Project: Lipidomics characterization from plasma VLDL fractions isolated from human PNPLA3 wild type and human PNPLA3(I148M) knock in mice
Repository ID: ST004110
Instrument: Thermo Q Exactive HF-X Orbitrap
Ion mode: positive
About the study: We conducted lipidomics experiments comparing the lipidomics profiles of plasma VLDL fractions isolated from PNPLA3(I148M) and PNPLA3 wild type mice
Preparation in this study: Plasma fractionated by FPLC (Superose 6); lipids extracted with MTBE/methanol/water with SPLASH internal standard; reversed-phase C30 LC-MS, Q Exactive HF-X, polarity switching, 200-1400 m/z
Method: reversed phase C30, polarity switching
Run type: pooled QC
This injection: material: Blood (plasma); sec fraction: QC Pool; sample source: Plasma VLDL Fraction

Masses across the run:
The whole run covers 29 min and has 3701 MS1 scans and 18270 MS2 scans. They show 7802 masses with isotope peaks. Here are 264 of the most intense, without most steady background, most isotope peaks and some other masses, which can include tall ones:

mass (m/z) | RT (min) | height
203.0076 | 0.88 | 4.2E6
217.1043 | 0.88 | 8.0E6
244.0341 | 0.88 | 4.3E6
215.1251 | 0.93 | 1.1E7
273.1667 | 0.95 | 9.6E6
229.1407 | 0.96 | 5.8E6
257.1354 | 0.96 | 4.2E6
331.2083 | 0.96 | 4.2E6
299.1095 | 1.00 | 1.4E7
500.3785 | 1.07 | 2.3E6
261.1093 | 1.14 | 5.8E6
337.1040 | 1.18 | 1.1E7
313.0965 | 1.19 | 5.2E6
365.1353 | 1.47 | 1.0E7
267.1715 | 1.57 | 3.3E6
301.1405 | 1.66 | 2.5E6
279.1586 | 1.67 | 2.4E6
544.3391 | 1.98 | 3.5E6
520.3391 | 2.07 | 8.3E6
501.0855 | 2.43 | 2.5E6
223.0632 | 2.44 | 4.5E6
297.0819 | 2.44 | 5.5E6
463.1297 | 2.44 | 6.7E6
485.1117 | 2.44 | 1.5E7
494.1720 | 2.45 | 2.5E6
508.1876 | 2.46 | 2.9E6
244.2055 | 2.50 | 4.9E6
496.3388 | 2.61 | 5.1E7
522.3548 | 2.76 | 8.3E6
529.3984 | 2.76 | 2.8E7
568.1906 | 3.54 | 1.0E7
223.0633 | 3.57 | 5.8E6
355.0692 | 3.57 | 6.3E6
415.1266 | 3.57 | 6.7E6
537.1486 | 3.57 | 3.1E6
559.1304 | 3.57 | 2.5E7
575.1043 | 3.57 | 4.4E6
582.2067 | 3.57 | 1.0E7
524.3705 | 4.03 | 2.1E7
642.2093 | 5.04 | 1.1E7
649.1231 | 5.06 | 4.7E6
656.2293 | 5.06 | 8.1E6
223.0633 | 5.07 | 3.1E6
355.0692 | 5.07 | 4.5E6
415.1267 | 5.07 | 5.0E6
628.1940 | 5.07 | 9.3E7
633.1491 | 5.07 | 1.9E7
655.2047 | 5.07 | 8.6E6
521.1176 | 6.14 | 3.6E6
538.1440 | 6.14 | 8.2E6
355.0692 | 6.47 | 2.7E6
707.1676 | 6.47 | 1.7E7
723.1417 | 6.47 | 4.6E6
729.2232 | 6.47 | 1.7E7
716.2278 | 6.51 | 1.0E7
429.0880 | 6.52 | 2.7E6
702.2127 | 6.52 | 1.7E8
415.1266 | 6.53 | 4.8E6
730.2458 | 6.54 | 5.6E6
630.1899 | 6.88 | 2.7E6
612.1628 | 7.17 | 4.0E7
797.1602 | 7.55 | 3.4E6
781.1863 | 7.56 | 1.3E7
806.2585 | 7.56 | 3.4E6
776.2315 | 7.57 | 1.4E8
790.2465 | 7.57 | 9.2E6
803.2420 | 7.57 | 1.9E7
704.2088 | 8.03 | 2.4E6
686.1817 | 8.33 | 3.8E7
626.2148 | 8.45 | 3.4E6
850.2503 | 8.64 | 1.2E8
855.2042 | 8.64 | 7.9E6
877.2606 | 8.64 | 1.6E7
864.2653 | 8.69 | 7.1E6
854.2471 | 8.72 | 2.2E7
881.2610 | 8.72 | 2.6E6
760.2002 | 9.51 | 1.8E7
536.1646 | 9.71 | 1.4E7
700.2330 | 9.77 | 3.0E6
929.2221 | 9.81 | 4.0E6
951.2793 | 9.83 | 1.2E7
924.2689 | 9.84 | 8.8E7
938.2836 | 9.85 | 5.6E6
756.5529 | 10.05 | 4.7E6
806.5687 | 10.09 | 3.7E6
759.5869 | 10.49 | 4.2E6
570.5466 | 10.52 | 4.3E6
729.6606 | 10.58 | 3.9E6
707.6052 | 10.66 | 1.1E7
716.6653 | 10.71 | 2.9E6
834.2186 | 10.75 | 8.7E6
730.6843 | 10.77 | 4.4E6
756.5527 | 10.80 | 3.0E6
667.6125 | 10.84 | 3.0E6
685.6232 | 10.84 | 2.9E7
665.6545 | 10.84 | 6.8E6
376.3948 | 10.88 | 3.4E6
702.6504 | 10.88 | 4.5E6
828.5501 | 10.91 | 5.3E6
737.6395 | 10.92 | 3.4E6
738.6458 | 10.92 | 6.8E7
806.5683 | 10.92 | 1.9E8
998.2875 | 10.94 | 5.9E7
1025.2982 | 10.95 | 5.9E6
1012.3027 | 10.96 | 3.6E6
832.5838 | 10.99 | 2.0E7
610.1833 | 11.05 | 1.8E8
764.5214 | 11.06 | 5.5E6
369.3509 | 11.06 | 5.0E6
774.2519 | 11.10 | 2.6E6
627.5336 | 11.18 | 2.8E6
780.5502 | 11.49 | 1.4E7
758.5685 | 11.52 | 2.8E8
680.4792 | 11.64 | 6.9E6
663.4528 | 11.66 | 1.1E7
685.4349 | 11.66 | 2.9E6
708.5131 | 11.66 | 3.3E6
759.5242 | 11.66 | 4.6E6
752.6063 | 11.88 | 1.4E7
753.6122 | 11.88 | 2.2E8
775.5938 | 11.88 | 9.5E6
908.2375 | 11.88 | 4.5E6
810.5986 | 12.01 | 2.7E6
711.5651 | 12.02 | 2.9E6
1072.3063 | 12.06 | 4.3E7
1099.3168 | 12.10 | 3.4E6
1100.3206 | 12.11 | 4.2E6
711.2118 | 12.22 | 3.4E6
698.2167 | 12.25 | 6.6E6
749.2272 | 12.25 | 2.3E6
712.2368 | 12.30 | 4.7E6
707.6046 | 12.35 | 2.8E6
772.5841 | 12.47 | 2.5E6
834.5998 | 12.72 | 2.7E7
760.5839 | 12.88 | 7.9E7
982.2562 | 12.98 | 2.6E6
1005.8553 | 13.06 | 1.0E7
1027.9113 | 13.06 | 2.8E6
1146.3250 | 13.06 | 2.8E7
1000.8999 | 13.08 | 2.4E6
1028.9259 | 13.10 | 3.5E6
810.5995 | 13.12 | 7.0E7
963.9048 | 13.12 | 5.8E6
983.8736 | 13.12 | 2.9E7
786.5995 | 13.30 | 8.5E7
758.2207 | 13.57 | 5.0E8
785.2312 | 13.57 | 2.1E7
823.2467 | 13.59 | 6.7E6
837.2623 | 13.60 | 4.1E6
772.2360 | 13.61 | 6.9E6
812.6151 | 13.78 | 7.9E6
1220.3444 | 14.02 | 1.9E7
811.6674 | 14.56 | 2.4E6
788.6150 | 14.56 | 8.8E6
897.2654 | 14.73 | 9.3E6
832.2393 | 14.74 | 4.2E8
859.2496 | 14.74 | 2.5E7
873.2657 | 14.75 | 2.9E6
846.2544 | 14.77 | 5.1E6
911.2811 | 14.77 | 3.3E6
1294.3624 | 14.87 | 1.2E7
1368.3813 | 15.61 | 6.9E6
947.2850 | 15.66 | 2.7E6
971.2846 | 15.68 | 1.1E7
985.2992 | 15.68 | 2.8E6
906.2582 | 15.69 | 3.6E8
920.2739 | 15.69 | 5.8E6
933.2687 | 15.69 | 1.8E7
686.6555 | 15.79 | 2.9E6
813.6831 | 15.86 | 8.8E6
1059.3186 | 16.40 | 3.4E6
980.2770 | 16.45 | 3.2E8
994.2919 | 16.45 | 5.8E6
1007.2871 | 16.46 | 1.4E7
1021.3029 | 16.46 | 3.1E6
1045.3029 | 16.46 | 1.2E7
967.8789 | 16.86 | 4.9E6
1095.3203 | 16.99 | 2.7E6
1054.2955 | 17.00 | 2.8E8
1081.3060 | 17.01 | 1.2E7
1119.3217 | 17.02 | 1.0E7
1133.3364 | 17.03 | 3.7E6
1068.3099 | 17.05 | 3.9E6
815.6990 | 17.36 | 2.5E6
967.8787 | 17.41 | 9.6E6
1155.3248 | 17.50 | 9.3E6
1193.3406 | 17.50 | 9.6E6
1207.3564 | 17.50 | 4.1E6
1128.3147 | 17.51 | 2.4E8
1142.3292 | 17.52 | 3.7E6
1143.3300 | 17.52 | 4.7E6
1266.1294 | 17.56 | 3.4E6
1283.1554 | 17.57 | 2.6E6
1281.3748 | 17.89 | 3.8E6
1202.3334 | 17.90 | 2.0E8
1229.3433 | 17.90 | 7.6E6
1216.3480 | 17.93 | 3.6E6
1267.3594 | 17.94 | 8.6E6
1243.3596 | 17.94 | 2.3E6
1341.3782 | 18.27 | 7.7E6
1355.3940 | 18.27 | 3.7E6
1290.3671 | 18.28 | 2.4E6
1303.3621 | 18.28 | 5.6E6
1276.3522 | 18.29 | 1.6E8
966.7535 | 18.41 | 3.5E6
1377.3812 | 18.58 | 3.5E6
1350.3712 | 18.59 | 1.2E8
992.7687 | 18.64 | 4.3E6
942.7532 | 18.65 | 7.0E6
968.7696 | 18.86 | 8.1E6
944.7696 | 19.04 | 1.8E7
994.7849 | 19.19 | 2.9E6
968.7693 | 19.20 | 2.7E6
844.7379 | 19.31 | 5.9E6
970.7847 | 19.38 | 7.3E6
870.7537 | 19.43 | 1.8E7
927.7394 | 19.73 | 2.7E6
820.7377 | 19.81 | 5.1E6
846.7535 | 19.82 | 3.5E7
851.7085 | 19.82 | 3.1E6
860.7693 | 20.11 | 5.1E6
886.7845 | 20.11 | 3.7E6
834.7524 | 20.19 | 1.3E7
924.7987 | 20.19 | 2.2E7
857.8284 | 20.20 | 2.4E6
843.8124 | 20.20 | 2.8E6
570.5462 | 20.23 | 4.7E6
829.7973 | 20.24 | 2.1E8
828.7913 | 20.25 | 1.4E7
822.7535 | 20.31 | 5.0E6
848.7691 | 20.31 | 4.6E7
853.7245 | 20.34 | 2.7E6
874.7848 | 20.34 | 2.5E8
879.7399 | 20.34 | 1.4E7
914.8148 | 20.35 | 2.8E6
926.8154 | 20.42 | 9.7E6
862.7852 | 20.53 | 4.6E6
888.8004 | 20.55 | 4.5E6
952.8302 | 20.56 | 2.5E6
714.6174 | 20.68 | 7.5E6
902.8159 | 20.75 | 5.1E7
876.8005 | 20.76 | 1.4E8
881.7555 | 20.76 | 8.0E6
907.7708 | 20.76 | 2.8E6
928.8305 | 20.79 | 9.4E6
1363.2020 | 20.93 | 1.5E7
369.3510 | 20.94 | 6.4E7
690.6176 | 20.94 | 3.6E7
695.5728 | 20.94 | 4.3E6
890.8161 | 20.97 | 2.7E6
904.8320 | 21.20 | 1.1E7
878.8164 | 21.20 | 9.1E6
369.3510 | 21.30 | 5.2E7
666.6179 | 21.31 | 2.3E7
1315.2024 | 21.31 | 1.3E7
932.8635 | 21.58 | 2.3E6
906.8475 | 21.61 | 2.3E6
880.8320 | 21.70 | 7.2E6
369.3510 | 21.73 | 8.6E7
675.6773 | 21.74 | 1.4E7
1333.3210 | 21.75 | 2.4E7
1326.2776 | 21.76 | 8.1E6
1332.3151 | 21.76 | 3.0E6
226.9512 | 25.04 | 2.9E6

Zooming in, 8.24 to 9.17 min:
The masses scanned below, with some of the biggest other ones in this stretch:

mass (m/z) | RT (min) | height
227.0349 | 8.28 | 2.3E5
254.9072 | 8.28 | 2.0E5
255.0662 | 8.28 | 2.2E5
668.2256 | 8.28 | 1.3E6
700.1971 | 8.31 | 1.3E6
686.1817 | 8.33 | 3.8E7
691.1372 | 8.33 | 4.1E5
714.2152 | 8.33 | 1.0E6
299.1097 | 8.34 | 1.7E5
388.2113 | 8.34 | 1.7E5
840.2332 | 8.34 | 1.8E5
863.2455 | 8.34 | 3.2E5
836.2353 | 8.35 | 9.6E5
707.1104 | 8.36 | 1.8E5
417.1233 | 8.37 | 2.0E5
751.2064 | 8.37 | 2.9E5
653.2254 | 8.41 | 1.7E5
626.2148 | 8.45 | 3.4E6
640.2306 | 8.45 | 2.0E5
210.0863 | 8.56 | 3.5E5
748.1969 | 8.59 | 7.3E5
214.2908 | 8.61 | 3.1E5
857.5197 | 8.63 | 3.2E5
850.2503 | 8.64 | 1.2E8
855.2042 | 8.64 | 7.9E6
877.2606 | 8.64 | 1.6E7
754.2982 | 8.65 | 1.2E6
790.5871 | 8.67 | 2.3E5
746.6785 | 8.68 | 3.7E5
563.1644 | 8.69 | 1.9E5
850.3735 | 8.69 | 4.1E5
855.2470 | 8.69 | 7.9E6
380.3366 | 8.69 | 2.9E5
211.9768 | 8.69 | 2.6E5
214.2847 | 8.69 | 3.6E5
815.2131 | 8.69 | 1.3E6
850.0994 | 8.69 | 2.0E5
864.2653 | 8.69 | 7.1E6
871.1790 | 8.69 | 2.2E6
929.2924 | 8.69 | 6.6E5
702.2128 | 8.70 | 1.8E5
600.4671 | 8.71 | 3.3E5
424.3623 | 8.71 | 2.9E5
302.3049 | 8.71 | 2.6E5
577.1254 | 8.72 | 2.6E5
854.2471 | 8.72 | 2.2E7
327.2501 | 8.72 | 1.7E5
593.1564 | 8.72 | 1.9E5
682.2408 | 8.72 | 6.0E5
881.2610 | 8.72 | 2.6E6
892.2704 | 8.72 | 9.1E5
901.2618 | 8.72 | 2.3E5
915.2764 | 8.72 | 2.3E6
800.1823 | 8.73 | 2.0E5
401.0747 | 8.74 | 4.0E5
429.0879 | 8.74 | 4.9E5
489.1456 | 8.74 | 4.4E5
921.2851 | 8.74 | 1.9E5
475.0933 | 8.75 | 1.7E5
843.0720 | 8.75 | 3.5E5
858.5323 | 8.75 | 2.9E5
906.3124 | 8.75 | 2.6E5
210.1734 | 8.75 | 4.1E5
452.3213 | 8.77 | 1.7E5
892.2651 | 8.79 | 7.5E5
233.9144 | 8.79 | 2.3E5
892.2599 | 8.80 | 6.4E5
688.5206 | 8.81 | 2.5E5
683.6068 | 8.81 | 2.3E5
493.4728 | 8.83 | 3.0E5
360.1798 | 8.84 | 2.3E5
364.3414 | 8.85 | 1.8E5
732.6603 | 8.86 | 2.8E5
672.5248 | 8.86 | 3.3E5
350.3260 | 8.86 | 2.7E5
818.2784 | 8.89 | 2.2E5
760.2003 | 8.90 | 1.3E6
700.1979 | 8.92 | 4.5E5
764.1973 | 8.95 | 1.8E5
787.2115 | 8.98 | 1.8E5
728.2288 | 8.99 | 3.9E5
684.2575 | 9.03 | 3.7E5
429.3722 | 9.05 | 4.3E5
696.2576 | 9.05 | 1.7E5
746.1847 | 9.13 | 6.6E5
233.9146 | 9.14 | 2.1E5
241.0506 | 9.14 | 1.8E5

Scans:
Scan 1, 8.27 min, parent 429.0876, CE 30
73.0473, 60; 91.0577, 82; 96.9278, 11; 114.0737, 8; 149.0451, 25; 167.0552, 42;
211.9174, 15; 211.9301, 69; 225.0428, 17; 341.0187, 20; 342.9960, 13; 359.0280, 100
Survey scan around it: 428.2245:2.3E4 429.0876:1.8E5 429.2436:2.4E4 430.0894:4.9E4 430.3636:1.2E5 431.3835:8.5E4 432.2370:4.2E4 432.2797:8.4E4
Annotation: Reads as siloxane background ion.

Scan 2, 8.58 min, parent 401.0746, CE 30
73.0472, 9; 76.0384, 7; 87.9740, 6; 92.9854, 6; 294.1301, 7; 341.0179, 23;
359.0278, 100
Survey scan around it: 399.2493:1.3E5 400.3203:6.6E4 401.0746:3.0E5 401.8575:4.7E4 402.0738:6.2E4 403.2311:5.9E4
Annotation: Reads as siloxane background ion.

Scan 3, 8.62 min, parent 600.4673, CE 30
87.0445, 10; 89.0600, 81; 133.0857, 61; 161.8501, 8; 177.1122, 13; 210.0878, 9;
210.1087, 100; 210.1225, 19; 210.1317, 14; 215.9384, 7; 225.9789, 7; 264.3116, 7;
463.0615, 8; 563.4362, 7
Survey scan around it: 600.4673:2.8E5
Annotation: Composition C30H66NO10+; not identified further.
Assigned peaks: m/z 87.0445 C4H7O2+ | m/z 89.0600 C4H9O2+ | m/z 133.0857 C6H13O3+ | m/z 177.1122 C8H17O4+

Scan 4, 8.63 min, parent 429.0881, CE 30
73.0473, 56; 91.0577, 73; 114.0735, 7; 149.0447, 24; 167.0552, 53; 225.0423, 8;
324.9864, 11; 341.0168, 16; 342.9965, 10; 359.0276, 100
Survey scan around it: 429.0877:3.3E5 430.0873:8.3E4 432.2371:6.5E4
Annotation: Reads as siloxane background ion.

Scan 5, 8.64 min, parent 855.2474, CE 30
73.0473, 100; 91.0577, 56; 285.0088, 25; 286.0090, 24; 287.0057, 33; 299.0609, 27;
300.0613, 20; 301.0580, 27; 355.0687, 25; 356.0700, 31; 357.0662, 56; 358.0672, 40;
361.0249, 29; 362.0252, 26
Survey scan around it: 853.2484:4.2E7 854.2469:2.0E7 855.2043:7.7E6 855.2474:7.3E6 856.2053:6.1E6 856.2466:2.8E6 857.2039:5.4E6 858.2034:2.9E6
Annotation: Not annotated. The spectrum may be mixed.

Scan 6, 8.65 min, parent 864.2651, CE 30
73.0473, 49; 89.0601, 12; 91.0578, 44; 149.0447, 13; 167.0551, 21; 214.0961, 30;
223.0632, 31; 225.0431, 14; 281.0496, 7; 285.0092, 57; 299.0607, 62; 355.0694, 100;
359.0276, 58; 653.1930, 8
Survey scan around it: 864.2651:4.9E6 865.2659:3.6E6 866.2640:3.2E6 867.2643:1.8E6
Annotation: Reads as siloxane background ion.

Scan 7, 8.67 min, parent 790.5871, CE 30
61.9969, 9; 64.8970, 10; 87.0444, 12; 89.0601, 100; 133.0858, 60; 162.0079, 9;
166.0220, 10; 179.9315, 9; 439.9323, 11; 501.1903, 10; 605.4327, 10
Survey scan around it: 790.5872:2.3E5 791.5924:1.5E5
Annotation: Best ion formula, uncertain: C39H84NO14+. The call may need more than this one scan.
Ranked candidates for C39H80O14 [M+NH4]+: 17% CCCCCCCCCCCCCOCCOCCOCCOCCOCCOCCOCCOCCOCCOCCOCCOCCOCCO | 3% CC(C)CCCCCCCCCCOCCOCCOCCOCCOCCOCCOCCOCCOCCOCCOCCOCCOCCO | 80% not listed
Assigned peaks: m/z 87.0444 C4H7O2+ | m/z 89.0601 C4H9O2+ | m/z 133.0858 C6H13O3+

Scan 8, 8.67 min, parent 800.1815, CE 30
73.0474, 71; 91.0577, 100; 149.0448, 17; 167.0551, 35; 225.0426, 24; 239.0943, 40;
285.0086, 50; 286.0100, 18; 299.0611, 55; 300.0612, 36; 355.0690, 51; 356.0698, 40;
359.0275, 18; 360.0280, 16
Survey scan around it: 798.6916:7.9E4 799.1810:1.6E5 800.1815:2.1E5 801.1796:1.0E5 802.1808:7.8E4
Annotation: Low-mass fragments fit 149.0448 C5H9O5+.

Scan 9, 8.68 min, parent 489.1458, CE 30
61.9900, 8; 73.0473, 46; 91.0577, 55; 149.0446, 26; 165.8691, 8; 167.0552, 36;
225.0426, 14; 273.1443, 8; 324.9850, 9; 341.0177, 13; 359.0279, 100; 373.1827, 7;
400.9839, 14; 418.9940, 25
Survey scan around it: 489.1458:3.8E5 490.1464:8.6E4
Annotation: Reads as siloxane background ion.

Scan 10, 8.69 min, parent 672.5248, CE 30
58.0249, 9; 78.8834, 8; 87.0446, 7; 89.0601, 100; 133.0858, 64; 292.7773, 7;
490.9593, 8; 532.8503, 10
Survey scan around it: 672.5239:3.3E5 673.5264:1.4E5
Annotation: C34H74NO11+; most likely C34H70O11 as [M+NH4]+. No structure assigned.
Ranked candidates for C34H70O11 [M+NH4]+: 28% CCCCCCCCCCCCCCOCCOCCOCCOCCOCCOCCOCCOCCOCCOCCO | 5% CCCCCCCCCCCCC(C)OCCOCCOCCOCCOCCOCCOCCOCCOCCOCCO (in silico) | 67% not listed
Assigned peaks: m/z 87.0446 C4H7O2+ | m/z 89.0601 C4H9O2+ | m/z 133.0858 C6H13O3+

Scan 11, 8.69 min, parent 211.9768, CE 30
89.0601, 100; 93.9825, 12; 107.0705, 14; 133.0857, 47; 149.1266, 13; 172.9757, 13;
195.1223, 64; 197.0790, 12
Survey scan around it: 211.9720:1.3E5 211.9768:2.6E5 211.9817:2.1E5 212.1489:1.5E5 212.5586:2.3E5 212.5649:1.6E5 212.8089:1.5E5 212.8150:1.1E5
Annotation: No annotation. The spectrum may be mixed.

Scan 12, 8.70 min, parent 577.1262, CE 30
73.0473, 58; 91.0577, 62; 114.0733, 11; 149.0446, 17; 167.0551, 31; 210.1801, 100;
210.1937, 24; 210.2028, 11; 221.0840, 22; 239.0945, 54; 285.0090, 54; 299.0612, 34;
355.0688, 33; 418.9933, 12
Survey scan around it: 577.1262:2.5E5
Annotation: Reads as siloxane background ion.

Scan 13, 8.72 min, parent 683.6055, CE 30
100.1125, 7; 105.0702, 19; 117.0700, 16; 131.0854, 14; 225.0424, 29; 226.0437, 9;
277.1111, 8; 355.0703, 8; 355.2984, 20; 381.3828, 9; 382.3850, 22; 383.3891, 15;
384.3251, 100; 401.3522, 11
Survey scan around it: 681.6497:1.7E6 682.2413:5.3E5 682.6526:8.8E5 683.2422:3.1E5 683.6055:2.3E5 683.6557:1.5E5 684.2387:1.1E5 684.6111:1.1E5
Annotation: Low-mass fragments fit 131.0854 C10H11+, 117.0700 C9H9+, 105.0702 C8H9+, 100.1125 C6H14N+. The spectrum may be mixed.

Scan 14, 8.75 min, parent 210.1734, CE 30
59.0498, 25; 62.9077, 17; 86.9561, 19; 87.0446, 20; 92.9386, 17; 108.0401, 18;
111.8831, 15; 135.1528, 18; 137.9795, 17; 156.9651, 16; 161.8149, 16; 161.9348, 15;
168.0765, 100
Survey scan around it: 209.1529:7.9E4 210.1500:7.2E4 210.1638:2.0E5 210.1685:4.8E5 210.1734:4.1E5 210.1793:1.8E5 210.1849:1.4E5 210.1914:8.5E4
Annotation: Unknown. The spectrum may be mixed.

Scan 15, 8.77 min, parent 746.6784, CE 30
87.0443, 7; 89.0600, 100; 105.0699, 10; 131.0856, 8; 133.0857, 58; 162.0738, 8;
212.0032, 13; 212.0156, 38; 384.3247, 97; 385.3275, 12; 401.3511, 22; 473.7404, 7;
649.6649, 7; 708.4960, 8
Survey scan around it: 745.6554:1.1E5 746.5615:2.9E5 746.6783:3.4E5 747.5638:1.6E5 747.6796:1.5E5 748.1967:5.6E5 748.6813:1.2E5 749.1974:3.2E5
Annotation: Low-mass fragments fit 133.0857 C6H13O3+, 131.0856 C10H11+, 105.0699 C8H9+, 89.0600 C4H9O2+, 87.0443 C4H7O2+. Possible markers: 133.0857 (polyethylene glycol unit), 89.0600 (polyethylene glycol unit).

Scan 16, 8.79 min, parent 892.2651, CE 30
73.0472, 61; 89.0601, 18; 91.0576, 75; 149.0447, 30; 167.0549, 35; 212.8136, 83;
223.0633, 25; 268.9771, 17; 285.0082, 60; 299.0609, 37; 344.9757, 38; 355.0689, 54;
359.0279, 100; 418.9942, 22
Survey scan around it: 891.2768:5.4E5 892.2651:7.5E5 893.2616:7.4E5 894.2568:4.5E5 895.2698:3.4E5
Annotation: Low-mass fragments fit 149.0447 C5H9O5+, 89.0601 C4H9O2+. Possible markers: 89.0601 (polyethylene glycol unit).

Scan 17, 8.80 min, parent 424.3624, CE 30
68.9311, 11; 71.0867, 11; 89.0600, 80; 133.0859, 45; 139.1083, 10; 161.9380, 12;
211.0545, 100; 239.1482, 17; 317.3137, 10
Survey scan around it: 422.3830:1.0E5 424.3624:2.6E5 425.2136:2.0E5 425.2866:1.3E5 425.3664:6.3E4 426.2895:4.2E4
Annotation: Best ion formula, uncertain: C22H50NO6+.

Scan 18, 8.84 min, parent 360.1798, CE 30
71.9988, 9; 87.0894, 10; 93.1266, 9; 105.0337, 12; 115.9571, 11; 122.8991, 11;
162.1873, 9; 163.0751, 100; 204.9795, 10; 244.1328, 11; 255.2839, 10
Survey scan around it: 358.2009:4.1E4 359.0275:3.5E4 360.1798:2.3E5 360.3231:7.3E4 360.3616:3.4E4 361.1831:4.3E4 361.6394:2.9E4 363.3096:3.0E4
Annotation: Best ion formula, uncertain: C20H26NO5+.
Assigned peaks: m/z 105.0337 C7H5O+ | m/z 163.0751 C10H11O2+ | m/z 244.1328 C15H18NO2+

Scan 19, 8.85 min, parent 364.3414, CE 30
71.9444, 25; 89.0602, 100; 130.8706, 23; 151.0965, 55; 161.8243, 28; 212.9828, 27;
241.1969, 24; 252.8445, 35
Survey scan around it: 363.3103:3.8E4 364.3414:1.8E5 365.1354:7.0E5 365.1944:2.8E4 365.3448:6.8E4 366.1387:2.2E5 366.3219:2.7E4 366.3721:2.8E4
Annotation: Low-mass fragments fit 151.0965 C6H15O4+, 89.0602 C4H9O2+. Possible markers: 89.0602 (polyethylene glycol unit).

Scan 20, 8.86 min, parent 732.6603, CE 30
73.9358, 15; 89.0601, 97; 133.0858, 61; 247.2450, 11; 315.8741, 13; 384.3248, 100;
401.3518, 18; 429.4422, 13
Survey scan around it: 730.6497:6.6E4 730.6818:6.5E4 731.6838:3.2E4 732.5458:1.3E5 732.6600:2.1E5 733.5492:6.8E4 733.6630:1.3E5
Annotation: Low-mass fragments fit 133.0858 C6H13O3+, 89.0601 C4H9O2+. Possible markers: 133.0858 (polyethylene glycol unit), 89.0601 (polyethylene glycol unit).

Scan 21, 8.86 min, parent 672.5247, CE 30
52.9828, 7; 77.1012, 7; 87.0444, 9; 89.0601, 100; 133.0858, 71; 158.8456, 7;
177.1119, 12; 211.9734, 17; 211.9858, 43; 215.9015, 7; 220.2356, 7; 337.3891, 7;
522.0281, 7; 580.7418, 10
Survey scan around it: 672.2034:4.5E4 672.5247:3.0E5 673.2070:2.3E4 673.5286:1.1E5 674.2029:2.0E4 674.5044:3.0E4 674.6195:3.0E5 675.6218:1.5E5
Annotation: C34H74NO11+; most likely C34H70O11 as [M+NH4]+. No structure assigned. Class: Organooxygen compounds. This scan alone may not settle the call.
Ranked candidates for C34H70O11 [M+NH4]+: 25% CCCCCCCCCCCCCCOCCOCCOCCOCCOCCOCCOCCOCCOCCOCCO | 5% CCCCCCCCCCCCC(C)OCCOCCOCCOCCOCCOCCOCCOCCOCCOCCO (in silico) | 70% not listed
Assigned peaks: m/z 87.0444 C4H7O2+ | m/z 89.0601 C4H9O2+ | m/z 133.0858 C6H13O3+ | m/z 177.1119 C8H17O4+

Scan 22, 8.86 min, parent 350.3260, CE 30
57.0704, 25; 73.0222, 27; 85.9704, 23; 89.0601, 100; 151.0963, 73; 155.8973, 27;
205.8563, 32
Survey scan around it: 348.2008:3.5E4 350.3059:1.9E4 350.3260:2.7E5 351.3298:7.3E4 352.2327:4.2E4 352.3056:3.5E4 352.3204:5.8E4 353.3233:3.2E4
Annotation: Tentatively 2-[2-(2-tridecoxyethoxy)ethoxy]ethanol, CCCCCCCCCCCCCOCCOCCOCCO or a related isomer (C19H40O4, [M+NH4]+).
Ranked candidates for C19H40O4 [M+NH4]+: 36% 2-[2-(2-tridecoxyethoxy)ethoxy]ethanol, CCCCCCCCCCCCCOCCOCCOCCO | 4% 2-[2-(2-tridecan-2-yloxyethoxy)ethoxy]ethanol, CCCCCCCCCCCC(C)OCCOCCOCCO | 60% not listed
Assigned peaks: m/z 57.0704 C4H9+ | m/z 151.0963 C6H15O4+

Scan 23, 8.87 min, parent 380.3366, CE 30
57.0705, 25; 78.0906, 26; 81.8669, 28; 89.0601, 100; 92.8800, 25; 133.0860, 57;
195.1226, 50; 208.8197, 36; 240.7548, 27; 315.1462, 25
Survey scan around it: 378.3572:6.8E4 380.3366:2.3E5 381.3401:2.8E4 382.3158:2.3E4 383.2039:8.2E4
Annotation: [M+NH4]+ of C20H42O5; probably 3,6,9,12-Tetraoxatetracosan-1-ol, CCCCCCCCCCCCOCCOCCOCCOCCO or a near isomer. Class: Organooxygen compounds.
Assigned peaks: m/z 57.0705 C4H9+ | m/z 195.1226 C8H19O5+

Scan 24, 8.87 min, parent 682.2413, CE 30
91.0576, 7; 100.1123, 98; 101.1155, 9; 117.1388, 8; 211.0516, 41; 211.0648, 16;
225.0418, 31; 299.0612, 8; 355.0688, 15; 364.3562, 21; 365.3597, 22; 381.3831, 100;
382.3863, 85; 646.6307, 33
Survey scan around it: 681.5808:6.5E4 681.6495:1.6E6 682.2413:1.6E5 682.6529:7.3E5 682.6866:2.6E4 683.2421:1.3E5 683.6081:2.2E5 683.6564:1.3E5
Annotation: Low-mass fragments fit 117.1388 C6H17N2+, 100.1123 C6H14N+. The spectrum may be mixed.

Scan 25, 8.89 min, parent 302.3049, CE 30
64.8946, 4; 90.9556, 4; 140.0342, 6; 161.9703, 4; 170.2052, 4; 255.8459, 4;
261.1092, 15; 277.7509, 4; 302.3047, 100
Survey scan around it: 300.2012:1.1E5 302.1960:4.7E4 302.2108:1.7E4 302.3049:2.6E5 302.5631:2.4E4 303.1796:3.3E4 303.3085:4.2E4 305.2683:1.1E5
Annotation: Best ion formula, uncertain: C18H40NO2+.

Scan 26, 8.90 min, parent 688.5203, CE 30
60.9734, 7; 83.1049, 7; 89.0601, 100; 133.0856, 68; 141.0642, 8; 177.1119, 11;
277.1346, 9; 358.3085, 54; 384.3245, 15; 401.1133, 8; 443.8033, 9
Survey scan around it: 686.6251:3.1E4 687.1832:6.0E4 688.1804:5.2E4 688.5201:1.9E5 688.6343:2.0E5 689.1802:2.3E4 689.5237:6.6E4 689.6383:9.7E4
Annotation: Tentatively CCCCCCCCCCCCOCCOCCOCCOCCOCCOCCOCCOCCOCCOCCOCCO or a related isomer (C34H70O12, [M+NH4]+). The spectrum may be mixed.
Ranked candidates for C34H70O12 [M+NH4]+: 38% CCCCCCCCCCCCOCCOCCOCCOCCOCCOCCOCCOCCOCCOCCOCCO | 62% not listed
Assigned peaks: m/z 89.0601 C4H9O2+ | m/z 133.0856 C6H13O3+ | m/z 177.1119 C8H17O4+

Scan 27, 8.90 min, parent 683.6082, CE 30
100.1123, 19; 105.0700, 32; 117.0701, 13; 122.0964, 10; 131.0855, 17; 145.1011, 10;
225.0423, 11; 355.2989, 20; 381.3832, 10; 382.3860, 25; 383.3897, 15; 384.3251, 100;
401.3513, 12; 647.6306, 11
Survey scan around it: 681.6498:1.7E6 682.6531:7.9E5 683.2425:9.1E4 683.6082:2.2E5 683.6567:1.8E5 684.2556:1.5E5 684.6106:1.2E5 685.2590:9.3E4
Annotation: Low-mass fragments fit 145.1011 C11H13+, 131.0855 C10H11+, 122.0964 C8H12N+, 117.0701 C9H9+, 105.0700 C8H9+, 100.1123 C6H14N+. The spectrum may be mixed.

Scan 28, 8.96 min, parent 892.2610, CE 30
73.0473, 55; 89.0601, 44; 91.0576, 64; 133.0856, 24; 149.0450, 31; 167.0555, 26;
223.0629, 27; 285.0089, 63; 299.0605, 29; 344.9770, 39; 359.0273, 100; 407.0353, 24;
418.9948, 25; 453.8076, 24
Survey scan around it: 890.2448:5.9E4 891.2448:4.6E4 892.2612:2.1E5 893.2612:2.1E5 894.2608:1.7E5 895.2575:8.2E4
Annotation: Low-mass fragments fit 149.0450 C5H9O5+, 133.0856 C6H13O3+, 89.0601 C4H9O2+. Possible markers: 133.0856 (polyethylene glycol unit), 89.0601 (polyethylene glycol unit).

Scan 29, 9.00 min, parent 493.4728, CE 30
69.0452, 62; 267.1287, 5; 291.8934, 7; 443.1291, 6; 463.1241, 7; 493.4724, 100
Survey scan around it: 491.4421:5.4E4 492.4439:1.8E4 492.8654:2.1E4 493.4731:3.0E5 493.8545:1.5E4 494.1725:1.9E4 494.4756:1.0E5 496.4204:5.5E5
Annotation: Candidate ion formulas, none certain: C31H61N2O2+ 0.24. Low-mass fragments fit 69.0452 C3H5N2+.

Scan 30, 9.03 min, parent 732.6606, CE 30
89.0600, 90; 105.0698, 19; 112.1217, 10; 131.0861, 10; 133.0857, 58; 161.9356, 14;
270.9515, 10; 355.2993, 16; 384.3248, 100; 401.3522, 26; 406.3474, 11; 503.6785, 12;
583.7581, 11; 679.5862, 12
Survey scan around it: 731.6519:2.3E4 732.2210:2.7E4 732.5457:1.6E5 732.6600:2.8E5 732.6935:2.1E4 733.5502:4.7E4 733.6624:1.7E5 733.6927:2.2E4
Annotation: Low-mass fragments fit 133.0857 C6H13O3+, 131.0861 C10H11+, 105.0698 C8H9+, 89.0600 C4H9O2+. Possible markers: 133.0857 (polyethylene glycol unit), 89.0600 (polyethylene glycol unit).

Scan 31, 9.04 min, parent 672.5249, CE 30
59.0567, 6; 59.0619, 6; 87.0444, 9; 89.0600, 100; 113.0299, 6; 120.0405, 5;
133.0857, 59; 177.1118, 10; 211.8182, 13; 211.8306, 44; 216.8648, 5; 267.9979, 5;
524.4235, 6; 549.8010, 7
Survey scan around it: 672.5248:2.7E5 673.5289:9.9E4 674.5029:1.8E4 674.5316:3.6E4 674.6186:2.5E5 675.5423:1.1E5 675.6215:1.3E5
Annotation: Low-mass fragments fit 133.0857 C6H13O3+, 89.0600 C4H9O2+, 87.0444 C4H7O2+. Possible markers: 133.0857 (polyethylene glycol unit), 89.0600 (polyethylene glycol unit).

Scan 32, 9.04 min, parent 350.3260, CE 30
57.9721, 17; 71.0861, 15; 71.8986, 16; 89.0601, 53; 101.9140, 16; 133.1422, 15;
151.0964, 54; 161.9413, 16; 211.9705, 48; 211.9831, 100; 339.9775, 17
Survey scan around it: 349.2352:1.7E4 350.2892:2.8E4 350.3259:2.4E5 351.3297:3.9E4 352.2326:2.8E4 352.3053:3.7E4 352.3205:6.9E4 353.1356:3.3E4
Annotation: Best ion formula, uncertain: C19H44NO4+. Some main peaks are unassigned, so the spectrum may be mixed.

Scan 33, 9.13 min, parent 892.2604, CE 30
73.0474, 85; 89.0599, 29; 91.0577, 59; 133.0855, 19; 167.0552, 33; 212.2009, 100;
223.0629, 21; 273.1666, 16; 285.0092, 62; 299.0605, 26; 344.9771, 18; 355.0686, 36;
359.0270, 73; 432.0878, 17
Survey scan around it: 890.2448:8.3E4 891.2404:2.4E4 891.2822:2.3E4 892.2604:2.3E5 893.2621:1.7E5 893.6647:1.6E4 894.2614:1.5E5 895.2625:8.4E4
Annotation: Low-mass fragments fit 89.0599 C4H9O2+. Possible markers: 89.0599 (polyethylene glycol unit).

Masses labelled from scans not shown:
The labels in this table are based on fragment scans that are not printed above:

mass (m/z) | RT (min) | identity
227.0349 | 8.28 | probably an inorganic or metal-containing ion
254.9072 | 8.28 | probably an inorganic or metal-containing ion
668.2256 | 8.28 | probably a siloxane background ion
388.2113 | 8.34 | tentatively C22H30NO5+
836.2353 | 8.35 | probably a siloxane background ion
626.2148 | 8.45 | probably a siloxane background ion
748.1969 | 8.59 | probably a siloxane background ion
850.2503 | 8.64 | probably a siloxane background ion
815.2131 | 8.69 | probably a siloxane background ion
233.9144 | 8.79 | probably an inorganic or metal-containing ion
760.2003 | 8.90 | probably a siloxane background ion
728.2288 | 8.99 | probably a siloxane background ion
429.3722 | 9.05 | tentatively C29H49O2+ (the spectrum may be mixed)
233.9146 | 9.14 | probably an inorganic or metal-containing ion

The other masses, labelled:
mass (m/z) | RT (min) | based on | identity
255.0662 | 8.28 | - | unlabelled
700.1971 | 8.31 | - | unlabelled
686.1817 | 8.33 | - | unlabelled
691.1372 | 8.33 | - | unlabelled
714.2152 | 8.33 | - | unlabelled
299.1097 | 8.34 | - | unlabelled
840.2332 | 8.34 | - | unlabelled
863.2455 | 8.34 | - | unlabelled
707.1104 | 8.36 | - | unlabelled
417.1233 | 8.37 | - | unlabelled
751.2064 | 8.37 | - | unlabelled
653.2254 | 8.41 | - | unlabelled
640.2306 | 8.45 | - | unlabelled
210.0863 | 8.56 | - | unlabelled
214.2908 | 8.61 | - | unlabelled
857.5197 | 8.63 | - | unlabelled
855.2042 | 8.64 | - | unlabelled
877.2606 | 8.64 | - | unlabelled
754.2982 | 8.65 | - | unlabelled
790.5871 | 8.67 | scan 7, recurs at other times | tentatively C39H84NO14+ (perhaps background, or a peak's tail)
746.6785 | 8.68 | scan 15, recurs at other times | unlabelled (perhaps background, or a peak's tail)
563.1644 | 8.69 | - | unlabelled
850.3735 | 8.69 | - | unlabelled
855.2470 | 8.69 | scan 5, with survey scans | probably an isotope peak of 854.2471
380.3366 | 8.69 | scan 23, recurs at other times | likely 3,6,9,12-Tetraoxatetracosan-1-ol or an isomer, C20H42O5 [M+NH4]+, usually a lab contaminant (perhaps background, or a peak's tail)
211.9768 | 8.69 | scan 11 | unlabelled
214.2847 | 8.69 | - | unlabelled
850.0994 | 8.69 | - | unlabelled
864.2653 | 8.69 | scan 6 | probably a siloxane background ion
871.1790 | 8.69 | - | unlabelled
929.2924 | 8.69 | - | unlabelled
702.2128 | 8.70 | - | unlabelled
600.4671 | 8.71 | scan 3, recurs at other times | C30H66NO10+ (perhaps background, or a peak's tail)
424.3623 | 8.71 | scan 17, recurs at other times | tentatively C22H50NO6+ (perhaps background, or a peak's tail)
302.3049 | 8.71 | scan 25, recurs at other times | tentatively C18H40NO2+ (perhaps background, or a peak's tail)
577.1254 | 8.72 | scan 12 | probably a siloxane background ion
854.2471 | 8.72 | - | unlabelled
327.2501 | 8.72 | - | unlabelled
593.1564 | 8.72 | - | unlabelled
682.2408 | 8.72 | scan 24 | unlabelled
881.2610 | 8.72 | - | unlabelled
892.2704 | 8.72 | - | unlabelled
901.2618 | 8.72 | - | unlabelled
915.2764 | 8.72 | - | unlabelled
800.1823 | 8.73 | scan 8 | unlabelled
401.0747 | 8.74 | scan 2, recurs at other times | probably a siloxane background ion (perhaps background, or a peak's tail)
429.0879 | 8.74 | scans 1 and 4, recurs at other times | probably a siloxane background ion (perhaps background, or a peak's tail)
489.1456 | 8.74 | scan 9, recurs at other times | probably a siloxane background ion (perhaps background, or a peak's tail)
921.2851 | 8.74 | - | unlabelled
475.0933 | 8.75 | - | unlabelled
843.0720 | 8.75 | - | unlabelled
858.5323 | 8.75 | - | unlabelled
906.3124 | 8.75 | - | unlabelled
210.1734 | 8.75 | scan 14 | unlabelled
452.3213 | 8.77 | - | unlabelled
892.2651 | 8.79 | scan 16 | unlabelled
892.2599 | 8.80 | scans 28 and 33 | unlabelled
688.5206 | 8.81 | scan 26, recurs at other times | tentatively CCCCCCCCCCCCOCCOCCOCCOCCOCCOCCOCCOCCOCCOCCOCCO or an isomer, C34H70O12 [M+NH4]+ (the spectrum may be mixed), usually a lab contaminant (perhaps background, or a peak's tail)
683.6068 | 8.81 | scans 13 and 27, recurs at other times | unlabelled (perhaps background, or a peak's tail)
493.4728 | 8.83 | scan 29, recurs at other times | unlabelled (perhaps background, or a peak's tail)
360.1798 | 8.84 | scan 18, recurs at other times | tentatively C20H26NO5+ (perhaps background, or a peak's tail)
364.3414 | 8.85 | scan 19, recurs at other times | unlabelled (perhaps background, or a peak's tail)
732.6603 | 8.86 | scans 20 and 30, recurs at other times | unlabelled (perhaps background, or a peak's tail)
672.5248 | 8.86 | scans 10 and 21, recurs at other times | probably C34H70O11 [M+NH4]+ (perhaps background, or a peak's tail)
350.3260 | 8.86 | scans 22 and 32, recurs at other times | tentatively 2-[2-(2-tridecoxyethoxy)ethoxy]ethanol or an isomer, C19H40O4 [M+NH4]+, usually a lab contaminant (perhaps background, or a peak's tail)
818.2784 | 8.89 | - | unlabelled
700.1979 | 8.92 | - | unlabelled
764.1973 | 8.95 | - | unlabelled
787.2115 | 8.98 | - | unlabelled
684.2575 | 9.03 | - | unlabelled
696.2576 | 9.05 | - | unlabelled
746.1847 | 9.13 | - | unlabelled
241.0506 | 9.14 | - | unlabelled